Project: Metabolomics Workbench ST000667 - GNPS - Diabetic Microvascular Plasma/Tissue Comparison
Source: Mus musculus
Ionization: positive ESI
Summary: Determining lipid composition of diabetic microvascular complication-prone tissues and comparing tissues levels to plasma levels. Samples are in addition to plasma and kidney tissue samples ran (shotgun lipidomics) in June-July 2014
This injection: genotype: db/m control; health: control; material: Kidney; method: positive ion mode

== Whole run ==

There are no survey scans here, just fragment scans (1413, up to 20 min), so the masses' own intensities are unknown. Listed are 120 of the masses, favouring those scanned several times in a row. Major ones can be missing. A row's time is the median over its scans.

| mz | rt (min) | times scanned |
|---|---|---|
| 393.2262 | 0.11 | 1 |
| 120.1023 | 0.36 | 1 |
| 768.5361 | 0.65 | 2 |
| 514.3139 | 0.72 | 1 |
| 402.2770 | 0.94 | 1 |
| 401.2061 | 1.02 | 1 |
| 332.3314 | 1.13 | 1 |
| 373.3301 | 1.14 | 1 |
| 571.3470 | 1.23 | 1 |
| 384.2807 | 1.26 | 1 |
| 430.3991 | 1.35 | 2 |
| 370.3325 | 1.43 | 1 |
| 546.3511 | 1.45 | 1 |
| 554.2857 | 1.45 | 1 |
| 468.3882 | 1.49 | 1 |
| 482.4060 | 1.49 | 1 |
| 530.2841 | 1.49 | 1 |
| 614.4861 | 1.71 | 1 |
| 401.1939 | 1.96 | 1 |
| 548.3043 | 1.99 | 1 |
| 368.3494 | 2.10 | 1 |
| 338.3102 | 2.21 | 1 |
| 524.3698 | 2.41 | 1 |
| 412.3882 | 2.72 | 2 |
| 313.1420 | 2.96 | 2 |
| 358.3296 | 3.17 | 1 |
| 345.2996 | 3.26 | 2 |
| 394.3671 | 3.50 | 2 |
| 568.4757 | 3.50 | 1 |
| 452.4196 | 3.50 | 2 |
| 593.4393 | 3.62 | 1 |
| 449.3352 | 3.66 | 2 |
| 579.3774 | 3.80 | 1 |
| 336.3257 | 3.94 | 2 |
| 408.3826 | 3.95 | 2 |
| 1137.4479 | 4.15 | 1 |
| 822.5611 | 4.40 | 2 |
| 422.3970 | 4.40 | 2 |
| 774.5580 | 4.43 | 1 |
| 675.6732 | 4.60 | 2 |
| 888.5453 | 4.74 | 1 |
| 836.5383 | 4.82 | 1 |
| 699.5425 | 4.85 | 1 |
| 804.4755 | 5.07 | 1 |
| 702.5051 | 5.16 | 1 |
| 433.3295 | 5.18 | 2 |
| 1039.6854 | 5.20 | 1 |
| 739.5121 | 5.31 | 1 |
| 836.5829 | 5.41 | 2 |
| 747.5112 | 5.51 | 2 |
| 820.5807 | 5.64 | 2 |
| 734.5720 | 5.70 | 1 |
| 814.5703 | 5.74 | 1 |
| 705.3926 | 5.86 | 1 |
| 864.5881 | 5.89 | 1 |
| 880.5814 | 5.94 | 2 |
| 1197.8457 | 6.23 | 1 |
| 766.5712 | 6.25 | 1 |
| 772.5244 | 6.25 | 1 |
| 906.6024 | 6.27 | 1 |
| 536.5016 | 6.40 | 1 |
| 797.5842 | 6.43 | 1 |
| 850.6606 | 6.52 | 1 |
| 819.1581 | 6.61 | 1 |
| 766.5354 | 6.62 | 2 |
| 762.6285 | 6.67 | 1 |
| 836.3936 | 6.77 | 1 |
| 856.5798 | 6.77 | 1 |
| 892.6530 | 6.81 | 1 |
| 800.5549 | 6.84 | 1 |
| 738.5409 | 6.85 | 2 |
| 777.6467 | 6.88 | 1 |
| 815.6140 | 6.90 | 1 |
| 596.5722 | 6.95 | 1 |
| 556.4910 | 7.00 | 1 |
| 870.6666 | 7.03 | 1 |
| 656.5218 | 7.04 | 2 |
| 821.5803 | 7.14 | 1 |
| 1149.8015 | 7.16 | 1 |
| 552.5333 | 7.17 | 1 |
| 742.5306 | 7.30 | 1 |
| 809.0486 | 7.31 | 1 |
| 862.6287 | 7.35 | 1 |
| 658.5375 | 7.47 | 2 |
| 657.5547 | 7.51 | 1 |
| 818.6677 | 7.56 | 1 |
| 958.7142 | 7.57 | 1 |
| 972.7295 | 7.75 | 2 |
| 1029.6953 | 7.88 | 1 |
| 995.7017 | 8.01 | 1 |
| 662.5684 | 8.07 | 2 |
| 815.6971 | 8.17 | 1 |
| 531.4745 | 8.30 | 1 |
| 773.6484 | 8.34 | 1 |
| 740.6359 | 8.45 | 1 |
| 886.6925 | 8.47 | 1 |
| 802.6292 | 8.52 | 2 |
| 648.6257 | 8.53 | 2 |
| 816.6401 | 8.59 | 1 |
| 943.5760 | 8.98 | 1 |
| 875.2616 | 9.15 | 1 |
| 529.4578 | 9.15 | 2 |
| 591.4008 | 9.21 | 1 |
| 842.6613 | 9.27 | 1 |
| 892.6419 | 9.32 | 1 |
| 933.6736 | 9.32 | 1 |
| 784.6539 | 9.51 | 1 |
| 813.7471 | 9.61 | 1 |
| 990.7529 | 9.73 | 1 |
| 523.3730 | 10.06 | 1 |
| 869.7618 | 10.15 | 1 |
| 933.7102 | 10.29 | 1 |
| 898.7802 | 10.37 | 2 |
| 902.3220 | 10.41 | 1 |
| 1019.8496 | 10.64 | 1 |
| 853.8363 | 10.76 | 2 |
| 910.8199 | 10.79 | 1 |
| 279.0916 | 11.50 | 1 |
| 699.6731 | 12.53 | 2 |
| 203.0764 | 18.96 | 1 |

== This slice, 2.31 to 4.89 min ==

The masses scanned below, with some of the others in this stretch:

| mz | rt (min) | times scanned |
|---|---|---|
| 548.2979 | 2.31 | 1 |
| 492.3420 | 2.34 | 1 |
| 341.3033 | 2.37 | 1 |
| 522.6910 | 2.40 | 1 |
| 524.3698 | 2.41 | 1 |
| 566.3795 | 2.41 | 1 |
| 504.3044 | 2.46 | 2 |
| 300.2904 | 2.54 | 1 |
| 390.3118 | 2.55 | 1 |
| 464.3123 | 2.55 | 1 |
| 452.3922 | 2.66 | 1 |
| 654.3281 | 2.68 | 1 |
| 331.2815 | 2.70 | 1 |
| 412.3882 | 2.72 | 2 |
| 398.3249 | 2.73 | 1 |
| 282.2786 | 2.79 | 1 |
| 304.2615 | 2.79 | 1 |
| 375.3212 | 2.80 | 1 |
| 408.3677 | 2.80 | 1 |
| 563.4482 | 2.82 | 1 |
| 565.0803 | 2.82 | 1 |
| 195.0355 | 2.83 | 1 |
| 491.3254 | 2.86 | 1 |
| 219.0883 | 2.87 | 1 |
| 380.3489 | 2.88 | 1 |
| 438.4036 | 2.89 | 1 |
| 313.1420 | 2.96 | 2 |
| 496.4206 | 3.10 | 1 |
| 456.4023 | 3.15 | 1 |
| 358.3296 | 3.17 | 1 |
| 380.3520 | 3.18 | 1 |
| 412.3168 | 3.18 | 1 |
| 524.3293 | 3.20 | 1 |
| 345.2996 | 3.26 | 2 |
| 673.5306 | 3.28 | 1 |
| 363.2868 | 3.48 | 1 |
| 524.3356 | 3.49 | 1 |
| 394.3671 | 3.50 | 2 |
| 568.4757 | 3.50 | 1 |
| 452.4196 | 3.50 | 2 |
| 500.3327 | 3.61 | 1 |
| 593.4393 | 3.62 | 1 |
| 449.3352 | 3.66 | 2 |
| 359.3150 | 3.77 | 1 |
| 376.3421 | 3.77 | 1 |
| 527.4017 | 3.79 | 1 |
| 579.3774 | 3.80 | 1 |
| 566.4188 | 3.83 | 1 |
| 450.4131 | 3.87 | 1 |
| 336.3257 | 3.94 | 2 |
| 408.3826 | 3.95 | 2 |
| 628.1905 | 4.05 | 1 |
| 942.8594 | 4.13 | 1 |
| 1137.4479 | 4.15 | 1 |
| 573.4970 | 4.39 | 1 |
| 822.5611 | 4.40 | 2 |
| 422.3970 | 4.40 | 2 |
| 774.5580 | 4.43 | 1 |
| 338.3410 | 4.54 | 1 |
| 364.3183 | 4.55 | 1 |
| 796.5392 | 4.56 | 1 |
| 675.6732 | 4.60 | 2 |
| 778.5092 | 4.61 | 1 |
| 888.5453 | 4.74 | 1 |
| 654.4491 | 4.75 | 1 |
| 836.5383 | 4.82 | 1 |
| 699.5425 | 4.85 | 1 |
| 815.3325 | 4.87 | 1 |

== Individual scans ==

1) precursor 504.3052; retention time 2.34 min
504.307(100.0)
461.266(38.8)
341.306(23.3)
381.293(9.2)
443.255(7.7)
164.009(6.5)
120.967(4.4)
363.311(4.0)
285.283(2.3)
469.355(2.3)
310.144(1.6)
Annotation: C23H48NO7P, seen as [M+Na]+: LPE 18:0. Compound class: lysophosphatidylethanolamine.
Peak assignments: 164.009 C2H8NNaO4P+; 341.306 C21H41O3+; 443.255 C21H41NaO6P+ loss of C2H7NO; 461.266 C21H43NaO7P+ loss of C2H5N; 504.307 C23H48NNaO7P+ precursor

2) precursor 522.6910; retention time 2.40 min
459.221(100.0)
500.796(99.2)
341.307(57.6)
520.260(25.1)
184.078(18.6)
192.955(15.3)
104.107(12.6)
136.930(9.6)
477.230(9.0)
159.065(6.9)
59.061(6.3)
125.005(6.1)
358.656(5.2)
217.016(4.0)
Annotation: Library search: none. No formula scored well. Small ions: 104.107 C5H14NO+, 59.061 C2H7N2+.

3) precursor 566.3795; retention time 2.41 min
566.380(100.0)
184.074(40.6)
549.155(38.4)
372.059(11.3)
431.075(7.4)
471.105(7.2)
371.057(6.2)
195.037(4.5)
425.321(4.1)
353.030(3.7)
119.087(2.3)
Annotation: Ion formula probably C28H57NO8P+.

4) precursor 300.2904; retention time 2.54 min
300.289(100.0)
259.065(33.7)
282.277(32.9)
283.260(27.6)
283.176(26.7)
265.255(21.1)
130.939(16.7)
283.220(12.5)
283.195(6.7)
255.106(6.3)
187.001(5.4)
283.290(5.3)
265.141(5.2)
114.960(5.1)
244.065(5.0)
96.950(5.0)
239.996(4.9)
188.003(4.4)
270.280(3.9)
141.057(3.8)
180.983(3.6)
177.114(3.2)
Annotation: Ion formula C18H38NO2+; adduct and structure open. A better scan would help confirm this.

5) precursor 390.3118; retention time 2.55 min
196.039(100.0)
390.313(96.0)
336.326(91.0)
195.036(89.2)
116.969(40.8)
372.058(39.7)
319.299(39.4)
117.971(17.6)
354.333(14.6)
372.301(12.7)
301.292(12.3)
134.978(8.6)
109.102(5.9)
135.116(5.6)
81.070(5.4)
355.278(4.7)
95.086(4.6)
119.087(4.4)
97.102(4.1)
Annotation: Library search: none. No formula scored well. Small ions: 135.116 C10H15+, 109.102 C8H13+, 81.070 C6H9+.

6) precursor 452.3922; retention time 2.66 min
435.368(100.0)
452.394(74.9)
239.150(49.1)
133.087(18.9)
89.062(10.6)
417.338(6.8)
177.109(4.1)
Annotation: Likely formula C24H50O6 ([M+NH4]+, ion C24H54NO6+). A better scan would help confirm this. Confidence 0.89.
Peak assignments: 239.150 C10H23O6+; 435.368 C24H51O6+ loss of NH3; 452.394 C24H54NO6+ precursor
Possible structures for C24H50O6 [M+NH4]+ (probability): 48% CCCCCCCCCCCCCCOCCOCCOCCOCCOCCO; 52% none of these

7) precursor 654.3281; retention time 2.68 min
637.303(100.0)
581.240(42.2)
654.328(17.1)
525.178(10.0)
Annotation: Tentatively CC(C)(C)c1ccc(OP2(=O)OCC3(CO2)COP(=O)(Oc2ccc(C(C)(C)C)cc2C(C)(C)C)OC3)c(C(C)(C)C)c1 (C33H50O8P2, [M+NH4]+). Confidence 0.51.
Peak assignments: 525.178 C25H35O8P2+; 581.240 C29H43O8P2+ loss of C4H11N; 637.303 C33H51O8P2+ loss of NH3; 654.328 C33H54NO8P2+ precursor
Possible structures for C33H50O8P2 [M+NH4]+ (probability): 51% CC(C)(C)c1ccc(OP2(=O)OCC3(CO2)COP(=O)(Oc2ccc(C(C)(C)C)cc2C(C)(C)C)OC3)c(C(C)(C)C)c1; 49% none of these

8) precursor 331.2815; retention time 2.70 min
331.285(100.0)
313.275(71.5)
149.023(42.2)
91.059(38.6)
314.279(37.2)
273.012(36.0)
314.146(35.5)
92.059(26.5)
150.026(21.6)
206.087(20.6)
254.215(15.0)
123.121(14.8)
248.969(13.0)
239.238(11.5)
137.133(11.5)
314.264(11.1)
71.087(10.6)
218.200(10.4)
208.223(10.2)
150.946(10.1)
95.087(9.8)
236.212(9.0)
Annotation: Ion formula probably C19H39O4+. A better scan would help confirm this.

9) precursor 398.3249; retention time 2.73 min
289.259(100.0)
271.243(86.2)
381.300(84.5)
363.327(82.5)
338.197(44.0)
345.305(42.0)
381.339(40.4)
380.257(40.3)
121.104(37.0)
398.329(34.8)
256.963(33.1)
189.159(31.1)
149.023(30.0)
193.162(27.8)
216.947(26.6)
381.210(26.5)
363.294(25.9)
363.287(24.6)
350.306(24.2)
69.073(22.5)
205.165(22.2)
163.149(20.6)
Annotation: Ion formula probably C23H44NO4+.

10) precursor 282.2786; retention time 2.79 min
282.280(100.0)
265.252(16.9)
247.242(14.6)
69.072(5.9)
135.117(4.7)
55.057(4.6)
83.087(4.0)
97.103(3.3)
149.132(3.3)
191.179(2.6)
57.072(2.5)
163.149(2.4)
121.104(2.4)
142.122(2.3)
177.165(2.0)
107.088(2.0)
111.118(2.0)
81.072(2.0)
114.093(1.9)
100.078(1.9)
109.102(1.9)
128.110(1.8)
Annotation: Likely formula C18H35NO ([M+H]+, ion C18H36NO+).

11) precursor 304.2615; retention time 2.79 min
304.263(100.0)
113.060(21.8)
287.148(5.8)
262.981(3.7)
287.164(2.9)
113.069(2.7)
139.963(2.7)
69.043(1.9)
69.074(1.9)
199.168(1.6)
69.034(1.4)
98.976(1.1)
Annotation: Comes out with scan 10, and together they fit one molecule, C18H35NO, as [M+H]+ there and [M+Na]+ here. So this ion is probably C18H35NNaO+.

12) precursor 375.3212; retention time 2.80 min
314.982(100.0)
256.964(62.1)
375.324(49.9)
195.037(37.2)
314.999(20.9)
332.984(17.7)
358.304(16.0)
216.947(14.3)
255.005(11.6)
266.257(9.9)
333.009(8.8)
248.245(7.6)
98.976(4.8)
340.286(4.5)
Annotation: Ion formula probably C23H44NaO2+. Another ion of the same compound would help confirm this. Some main peaks are unassigned, so the spectrum may be mixed.

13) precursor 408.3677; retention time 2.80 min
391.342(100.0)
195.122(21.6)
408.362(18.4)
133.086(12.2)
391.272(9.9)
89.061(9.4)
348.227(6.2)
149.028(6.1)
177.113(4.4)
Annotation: [M+NH4]+ of C22H46O5; a weak lead is 2-[2-[2-(2-tetradecoxyethoxy)ethoxy]ethoxy]ethanol, CCCCCCCCCCCCCCOCCOCCOCCOCCO or something close to it. Confidence 0.60. Likely class: Organooxygen compounds.
Peak assignments: 195.122 C8H19O5+; 391.342 C22H47O5+ loss of NH3

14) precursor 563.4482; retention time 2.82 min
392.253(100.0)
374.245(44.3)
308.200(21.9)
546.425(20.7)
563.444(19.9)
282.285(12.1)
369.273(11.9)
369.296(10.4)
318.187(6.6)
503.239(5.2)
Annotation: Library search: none. Ranked ion formulas (unconfirmed): C32H59N4O4+, score 0.24; C30H60N4NaO4+, score 0.09. Neutral losses: NH3 to 546.425.

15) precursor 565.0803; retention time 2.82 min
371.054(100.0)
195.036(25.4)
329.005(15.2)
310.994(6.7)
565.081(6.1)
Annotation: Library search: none. Ranked ion formulas (unconfirmed): C16H27N2O16P2+, score 0.21.

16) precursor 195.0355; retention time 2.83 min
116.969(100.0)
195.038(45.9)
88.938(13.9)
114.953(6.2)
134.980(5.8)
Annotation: Likely inorganic or metal-containing ion. Confidence 0.80.

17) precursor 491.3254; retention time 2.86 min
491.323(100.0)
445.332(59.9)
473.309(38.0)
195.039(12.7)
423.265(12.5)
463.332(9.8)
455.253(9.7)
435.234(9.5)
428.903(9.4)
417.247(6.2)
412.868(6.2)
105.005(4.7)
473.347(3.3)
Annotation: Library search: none. No formula scored well. Neutral losses: CO to 463.332, C5H8 to 423.265.

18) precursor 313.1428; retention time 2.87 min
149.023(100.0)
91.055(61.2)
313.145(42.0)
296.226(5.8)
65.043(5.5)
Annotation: [M+H]+ of C19H20O4: Benzyl butyl phthalate, CCCCOC(=O)c1ccccc1C(=O)OCc1ccccc1, or an isomer much like it. Confidence 0.96. Likely class: Benzene and substituted derivatives.
Peak assignments: 91.055 C7H7+; 149.023 C8H5O3+; 313.145 C19H21O4+ precursor
Possible structures for C19H20O4 [M+H]+ (probability): 42% Benzyl butyl phthalate, CCCCOC(=O)c1ccccc1C(=O)OCc1ccccc1; 58% none of these

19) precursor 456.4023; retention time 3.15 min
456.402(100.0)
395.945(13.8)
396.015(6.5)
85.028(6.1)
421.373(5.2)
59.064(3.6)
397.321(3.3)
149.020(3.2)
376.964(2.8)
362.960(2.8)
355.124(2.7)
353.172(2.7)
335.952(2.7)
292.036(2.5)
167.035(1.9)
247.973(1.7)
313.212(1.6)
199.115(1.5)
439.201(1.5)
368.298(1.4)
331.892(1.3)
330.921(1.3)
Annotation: Ion formula probably C27H54NO4+.

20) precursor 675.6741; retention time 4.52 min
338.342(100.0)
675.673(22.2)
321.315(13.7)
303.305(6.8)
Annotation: Ion formula C44H87N2O2+; adduct and structure open. Confidence 0.98. Likely class: Fatty Acyls.
Peak assignments: 303.305 C22H39+; 321.315 C22H41O+; 338.342 C22H44NO+; 675.673 C44H87N2O2+ precursor

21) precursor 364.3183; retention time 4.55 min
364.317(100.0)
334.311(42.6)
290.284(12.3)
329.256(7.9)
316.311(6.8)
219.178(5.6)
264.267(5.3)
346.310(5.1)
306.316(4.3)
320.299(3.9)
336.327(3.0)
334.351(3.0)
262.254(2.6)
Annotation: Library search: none. Ranked ion formulas (unconfirmed): C23H42NO2+, score 0.93. Top candidate: [M+H]+ of C23H41NO2. If C23H42NO2+: assigned product ions: 346.310 C23H40NO+, 336.327 C22H42NO+, 334.311 C22H40NO+, 306.316 C21H40N+, 290.284 C20H36N+, 262.254 C18H32N+. Neutral losses: H2O to 346.310, CH2O to 334.311.

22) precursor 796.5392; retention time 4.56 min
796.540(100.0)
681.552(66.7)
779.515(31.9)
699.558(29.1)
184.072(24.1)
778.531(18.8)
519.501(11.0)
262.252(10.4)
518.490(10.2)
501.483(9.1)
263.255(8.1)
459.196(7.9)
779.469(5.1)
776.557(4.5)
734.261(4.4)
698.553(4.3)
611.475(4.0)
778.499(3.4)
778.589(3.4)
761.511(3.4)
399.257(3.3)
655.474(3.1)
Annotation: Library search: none. No formula scored well. Neutral losses: NH3 to 779.515, H2O to 778.531.

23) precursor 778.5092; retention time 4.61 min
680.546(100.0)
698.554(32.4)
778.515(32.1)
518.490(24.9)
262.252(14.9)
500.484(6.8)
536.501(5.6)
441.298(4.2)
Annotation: A weak lead: SHexCer 34:2;O2, C40H75NO11S, [M+H]+. Confidence 0.59.
Peak assignments: 262.252 C18H32N+; 536.501 C34H66NO3+; 680.546 C40H74NO7+ loss of H2O4S; 698.554 C40H76NO8+ loss of SO3; 778.515 C40H76NO11S+ precursor

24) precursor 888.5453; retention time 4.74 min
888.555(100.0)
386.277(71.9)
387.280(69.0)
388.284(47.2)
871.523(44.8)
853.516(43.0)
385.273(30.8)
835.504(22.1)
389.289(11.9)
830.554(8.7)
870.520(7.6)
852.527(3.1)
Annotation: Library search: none. No formula scored well. Neutral losses: NH3 to 871.523, H2O + NH3 to 853.516.

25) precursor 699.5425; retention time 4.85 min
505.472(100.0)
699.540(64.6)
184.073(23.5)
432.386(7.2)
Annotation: Ion formula probably C39H76N2O6P+. A better scan would help confirm this. Confidence 0.74.
Peak assignments: 184.073 C5H15NO4P+; 432.386 C28H50NO2+; 505.472 C32H61N2O2+; 699.540 C39H76N2O6P+ precursor

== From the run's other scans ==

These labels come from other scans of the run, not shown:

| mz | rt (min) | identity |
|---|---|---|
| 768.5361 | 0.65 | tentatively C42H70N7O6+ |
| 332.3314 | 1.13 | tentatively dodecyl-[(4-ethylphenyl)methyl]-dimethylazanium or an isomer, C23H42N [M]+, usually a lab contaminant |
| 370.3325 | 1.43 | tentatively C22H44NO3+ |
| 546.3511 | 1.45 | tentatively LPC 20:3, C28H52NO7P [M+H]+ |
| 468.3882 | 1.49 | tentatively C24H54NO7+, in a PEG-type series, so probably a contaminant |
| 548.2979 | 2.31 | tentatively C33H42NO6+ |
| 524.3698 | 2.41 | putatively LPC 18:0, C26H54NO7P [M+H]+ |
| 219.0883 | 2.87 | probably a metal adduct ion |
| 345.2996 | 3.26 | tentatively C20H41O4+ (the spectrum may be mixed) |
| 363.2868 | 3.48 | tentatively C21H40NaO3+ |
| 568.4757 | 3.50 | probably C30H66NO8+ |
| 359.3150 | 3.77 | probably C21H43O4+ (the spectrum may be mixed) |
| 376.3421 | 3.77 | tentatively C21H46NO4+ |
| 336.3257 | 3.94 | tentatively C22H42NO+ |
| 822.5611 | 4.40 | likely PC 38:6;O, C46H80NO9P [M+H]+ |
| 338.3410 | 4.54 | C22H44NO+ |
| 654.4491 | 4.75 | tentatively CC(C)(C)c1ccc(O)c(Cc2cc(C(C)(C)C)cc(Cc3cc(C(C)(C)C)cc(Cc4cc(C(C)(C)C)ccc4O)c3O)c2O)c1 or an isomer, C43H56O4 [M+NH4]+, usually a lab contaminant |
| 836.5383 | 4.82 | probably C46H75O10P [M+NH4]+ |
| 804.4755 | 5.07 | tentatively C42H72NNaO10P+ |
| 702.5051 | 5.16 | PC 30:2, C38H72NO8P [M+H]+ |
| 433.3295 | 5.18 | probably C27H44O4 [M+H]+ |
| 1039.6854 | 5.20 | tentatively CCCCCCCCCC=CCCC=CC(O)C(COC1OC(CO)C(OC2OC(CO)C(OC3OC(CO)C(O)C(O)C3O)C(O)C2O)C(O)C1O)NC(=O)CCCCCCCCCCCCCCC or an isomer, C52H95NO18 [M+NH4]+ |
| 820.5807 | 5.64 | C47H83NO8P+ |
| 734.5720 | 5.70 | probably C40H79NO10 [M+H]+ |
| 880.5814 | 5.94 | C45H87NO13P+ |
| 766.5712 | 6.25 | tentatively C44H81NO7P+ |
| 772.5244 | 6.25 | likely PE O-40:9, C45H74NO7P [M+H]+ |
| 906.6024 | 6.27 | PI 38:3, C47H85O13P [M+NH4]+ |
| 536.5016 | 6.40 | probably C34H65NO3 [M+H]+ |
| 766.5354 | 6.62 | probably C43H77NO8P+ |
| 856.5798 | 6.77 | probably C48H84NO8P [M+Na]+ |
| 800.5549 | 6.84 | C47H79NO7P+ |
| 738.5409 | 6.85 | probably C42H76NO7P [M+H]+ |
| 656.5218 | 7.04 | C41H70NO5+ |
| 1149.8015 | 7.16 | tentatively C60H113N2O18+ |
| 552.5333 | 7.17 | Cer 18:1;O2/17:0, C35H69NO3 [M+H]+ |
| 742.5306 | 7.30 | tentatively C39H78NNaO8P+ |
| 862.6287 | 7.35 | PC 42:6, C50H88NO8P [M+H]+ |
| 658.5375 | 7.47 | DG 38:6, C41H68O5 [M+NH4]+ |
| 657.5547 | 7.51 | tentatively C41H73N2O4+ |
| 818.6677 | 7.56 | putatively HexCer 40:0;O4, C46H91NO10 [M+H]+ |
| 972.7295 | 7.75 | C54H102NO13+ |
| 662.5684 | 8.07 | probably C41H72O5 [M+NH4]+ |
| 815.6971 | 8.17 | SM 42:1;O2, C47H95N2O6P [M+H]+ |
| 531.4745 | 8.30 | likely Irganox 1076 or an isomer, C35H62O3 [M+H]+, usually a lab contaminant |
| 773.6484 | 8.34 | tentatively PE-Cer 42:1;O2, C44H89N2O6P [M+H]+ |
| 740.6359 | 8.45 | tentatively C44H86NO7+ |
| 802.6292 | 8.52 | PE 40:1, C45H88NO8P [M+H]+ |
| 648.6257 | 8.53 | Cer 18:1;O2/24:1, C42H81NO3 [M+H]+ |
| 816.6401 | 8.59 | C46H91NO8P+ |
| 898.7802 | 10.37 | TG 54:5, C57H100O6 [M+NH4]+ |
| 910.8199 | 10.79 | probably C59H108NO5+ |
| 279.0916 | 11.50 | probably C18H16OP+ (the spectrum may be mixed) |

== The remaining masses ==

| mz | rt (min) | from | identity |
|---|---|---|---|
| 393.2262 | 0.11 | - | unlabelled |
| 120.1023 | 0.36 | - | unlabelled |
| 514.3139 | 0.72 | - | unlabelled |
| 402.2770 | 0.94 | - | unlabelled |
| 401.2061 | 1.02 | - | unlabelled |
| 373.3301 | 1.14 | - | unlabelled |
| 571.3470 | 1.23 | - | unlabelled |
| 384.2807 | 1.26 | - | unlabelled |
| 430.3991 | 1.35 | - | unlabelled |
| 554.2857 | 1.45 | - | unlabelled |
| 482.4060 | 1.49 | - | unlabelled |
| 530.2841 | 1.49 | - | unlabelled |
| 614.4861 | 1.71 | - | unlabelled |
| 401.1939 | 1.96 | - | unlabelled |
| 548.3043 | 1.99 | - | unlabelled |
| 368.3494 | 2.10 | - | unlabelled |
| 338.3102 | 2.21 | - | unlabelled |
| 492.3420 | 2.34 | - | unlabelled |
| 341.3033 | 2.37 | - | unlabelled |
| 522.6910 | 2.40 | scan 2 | unlabelled |
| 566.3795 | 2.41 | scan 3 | tentatively C28H57NO8P+ |
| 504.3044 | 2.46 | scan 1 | putatively LPE 18:0, C23H48NO7P [M+Na]+ |
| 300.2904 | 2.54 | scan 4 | probably C18H38NO2+ |
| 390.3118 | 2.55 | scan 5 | unlabelled |
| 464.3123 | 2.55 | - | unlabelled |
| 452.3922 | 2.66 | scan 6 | probably C24H50O6 [M+NH4]+ |
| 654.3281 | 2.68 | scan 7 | tentatively CC(C)(C)c1ccc(OP2(=O)OCC3(CO2)COP(=O)(Oc2ccc(C(C)(C)C)cc2C(C)(C)C)OC3)c(C(C)(C)C)c1, C33H50O8P2 [M+NH4]+, usually a lab contaminant |
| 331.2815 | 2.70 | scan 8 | tentatively C19H39O4+ |
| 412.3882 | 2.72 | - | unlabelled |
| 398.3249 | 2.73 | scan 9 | tentatively C23H44NO4+ |
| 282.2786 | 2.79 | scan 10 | probably C18H35NO [M+H]+ |
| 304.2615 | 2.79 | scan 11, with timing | probably [M+Na]+ of the molecule that gives 282.2786 (C18H35NO) |
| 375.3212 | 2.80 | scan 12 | tentatively C23H44NaO2+ (the spectrum may be mixed) |
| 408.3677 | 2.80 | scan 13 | tentatively 2-[2-[2-(2-tetradecoxyethoxy)ethoxy]ethoxy]ethanol or an isomer, C22H46O5 [M+NH4]+, usually a lab contaminant |
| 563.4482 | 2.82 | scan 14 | unlabelled |
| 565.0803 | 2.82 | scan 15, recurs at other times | unlabelled (perhaps background, or a peak's tail) |
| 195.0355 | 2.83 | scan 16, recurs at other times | probably an inorganic or metal-containing ion (perhaps background, or a peak's tail) |
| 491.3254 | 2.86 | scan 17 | unlabelled |
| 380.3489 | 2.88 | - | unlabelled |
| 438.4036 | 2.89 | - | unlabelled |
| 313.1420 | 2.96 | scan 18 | Benzyl butyl phthalate or an isomer, C19H20O4 [M+H]+, usually a lab contaminant |
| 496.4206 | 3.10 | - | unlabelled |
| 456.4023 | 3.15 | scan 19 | tentatively C27H54NO4+ |
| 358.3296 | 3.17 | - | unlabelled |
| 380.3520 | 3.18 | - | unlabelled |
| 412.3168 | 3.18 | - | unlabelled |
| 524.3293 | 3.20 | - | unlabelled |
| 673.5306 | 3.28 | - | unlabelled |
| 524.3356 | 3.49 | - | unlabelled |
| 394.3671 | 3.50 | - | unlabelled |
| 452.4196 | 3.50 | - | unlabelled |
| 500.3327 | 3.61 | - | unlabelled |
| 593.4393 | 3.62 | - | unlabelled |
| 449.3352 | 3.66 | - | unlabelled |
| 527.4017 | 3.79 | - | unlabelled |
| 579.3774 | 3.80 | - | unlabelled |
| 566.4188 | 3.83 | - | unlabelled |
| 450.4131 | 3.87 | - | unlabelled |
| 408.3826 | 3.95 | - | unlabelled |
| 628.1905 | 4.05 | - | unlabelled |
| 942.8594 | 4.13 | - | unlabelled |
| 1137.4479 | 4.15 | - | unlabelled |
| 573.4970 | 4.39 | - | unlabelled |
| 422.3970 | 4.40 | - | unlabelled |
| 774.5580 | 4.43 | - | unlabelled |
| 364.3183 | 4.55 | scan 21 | unlabelled |
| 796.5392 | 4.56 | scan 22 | unlabelled |
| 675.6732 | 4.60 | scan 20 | C44H87N2O2+ |
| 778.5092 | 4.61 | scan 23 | tentatively SHexCer 34:2;O2, C40H75NO11S [M+H]+ |
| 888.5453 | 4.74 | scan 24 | unlabelled |
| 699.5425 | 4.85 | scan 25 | tentatively C39H76N2O6P+ |
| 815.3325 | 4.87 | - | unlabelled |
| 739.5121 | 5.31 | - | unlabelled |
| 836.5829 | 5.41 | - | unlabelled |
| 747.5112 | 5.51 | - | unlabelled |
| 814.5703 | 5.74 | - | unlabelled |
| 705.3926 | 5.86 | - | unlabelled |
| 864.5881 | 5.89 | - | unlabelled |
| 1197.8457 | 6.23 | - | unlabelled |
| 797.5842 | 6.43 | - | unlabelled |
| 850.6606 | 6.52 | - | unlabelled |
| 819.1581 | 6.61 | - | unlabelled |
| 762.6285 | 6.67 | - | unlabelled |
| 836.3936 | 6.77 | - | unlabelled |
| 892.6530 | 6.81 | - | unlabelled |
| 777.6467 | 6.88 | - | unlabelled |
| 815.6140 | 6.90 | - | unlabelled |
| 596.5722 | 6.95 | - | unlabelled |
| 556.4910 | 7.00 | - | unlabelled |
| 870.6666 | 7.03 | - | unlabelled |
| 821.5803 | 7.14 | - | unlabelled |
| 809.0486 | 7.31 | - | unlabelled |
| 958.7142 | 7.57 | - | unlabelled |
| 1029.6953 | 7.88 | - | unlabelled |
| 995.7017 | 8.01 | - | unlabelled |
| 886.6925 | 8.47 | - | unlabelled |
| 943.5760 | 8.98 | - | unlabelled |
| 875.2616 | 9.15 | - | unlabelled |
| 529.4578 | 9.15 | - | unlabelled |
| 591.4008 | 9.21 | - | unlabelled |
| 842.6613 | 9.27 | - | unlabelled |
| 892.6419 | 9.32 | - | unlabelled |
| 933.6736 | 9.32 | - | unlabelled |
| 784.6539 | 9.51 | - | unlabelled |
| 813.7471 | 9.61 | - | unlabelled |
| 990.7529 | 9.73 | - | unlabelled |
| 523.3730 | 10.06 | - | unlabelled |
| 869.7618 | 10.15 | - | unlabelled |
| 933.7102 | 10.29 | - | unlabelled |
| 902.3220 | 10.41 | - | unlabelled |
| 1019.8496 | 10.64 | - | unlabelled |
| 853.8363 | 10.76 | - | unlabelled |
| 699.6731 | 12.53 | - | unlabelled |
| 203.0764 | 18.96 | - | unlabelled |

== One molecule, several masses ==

- At 2.79 min, 2 masses probably come from one molecule, C18H35NO: 282.2786 [M+H]+ and 304.2615 [M+Na]+.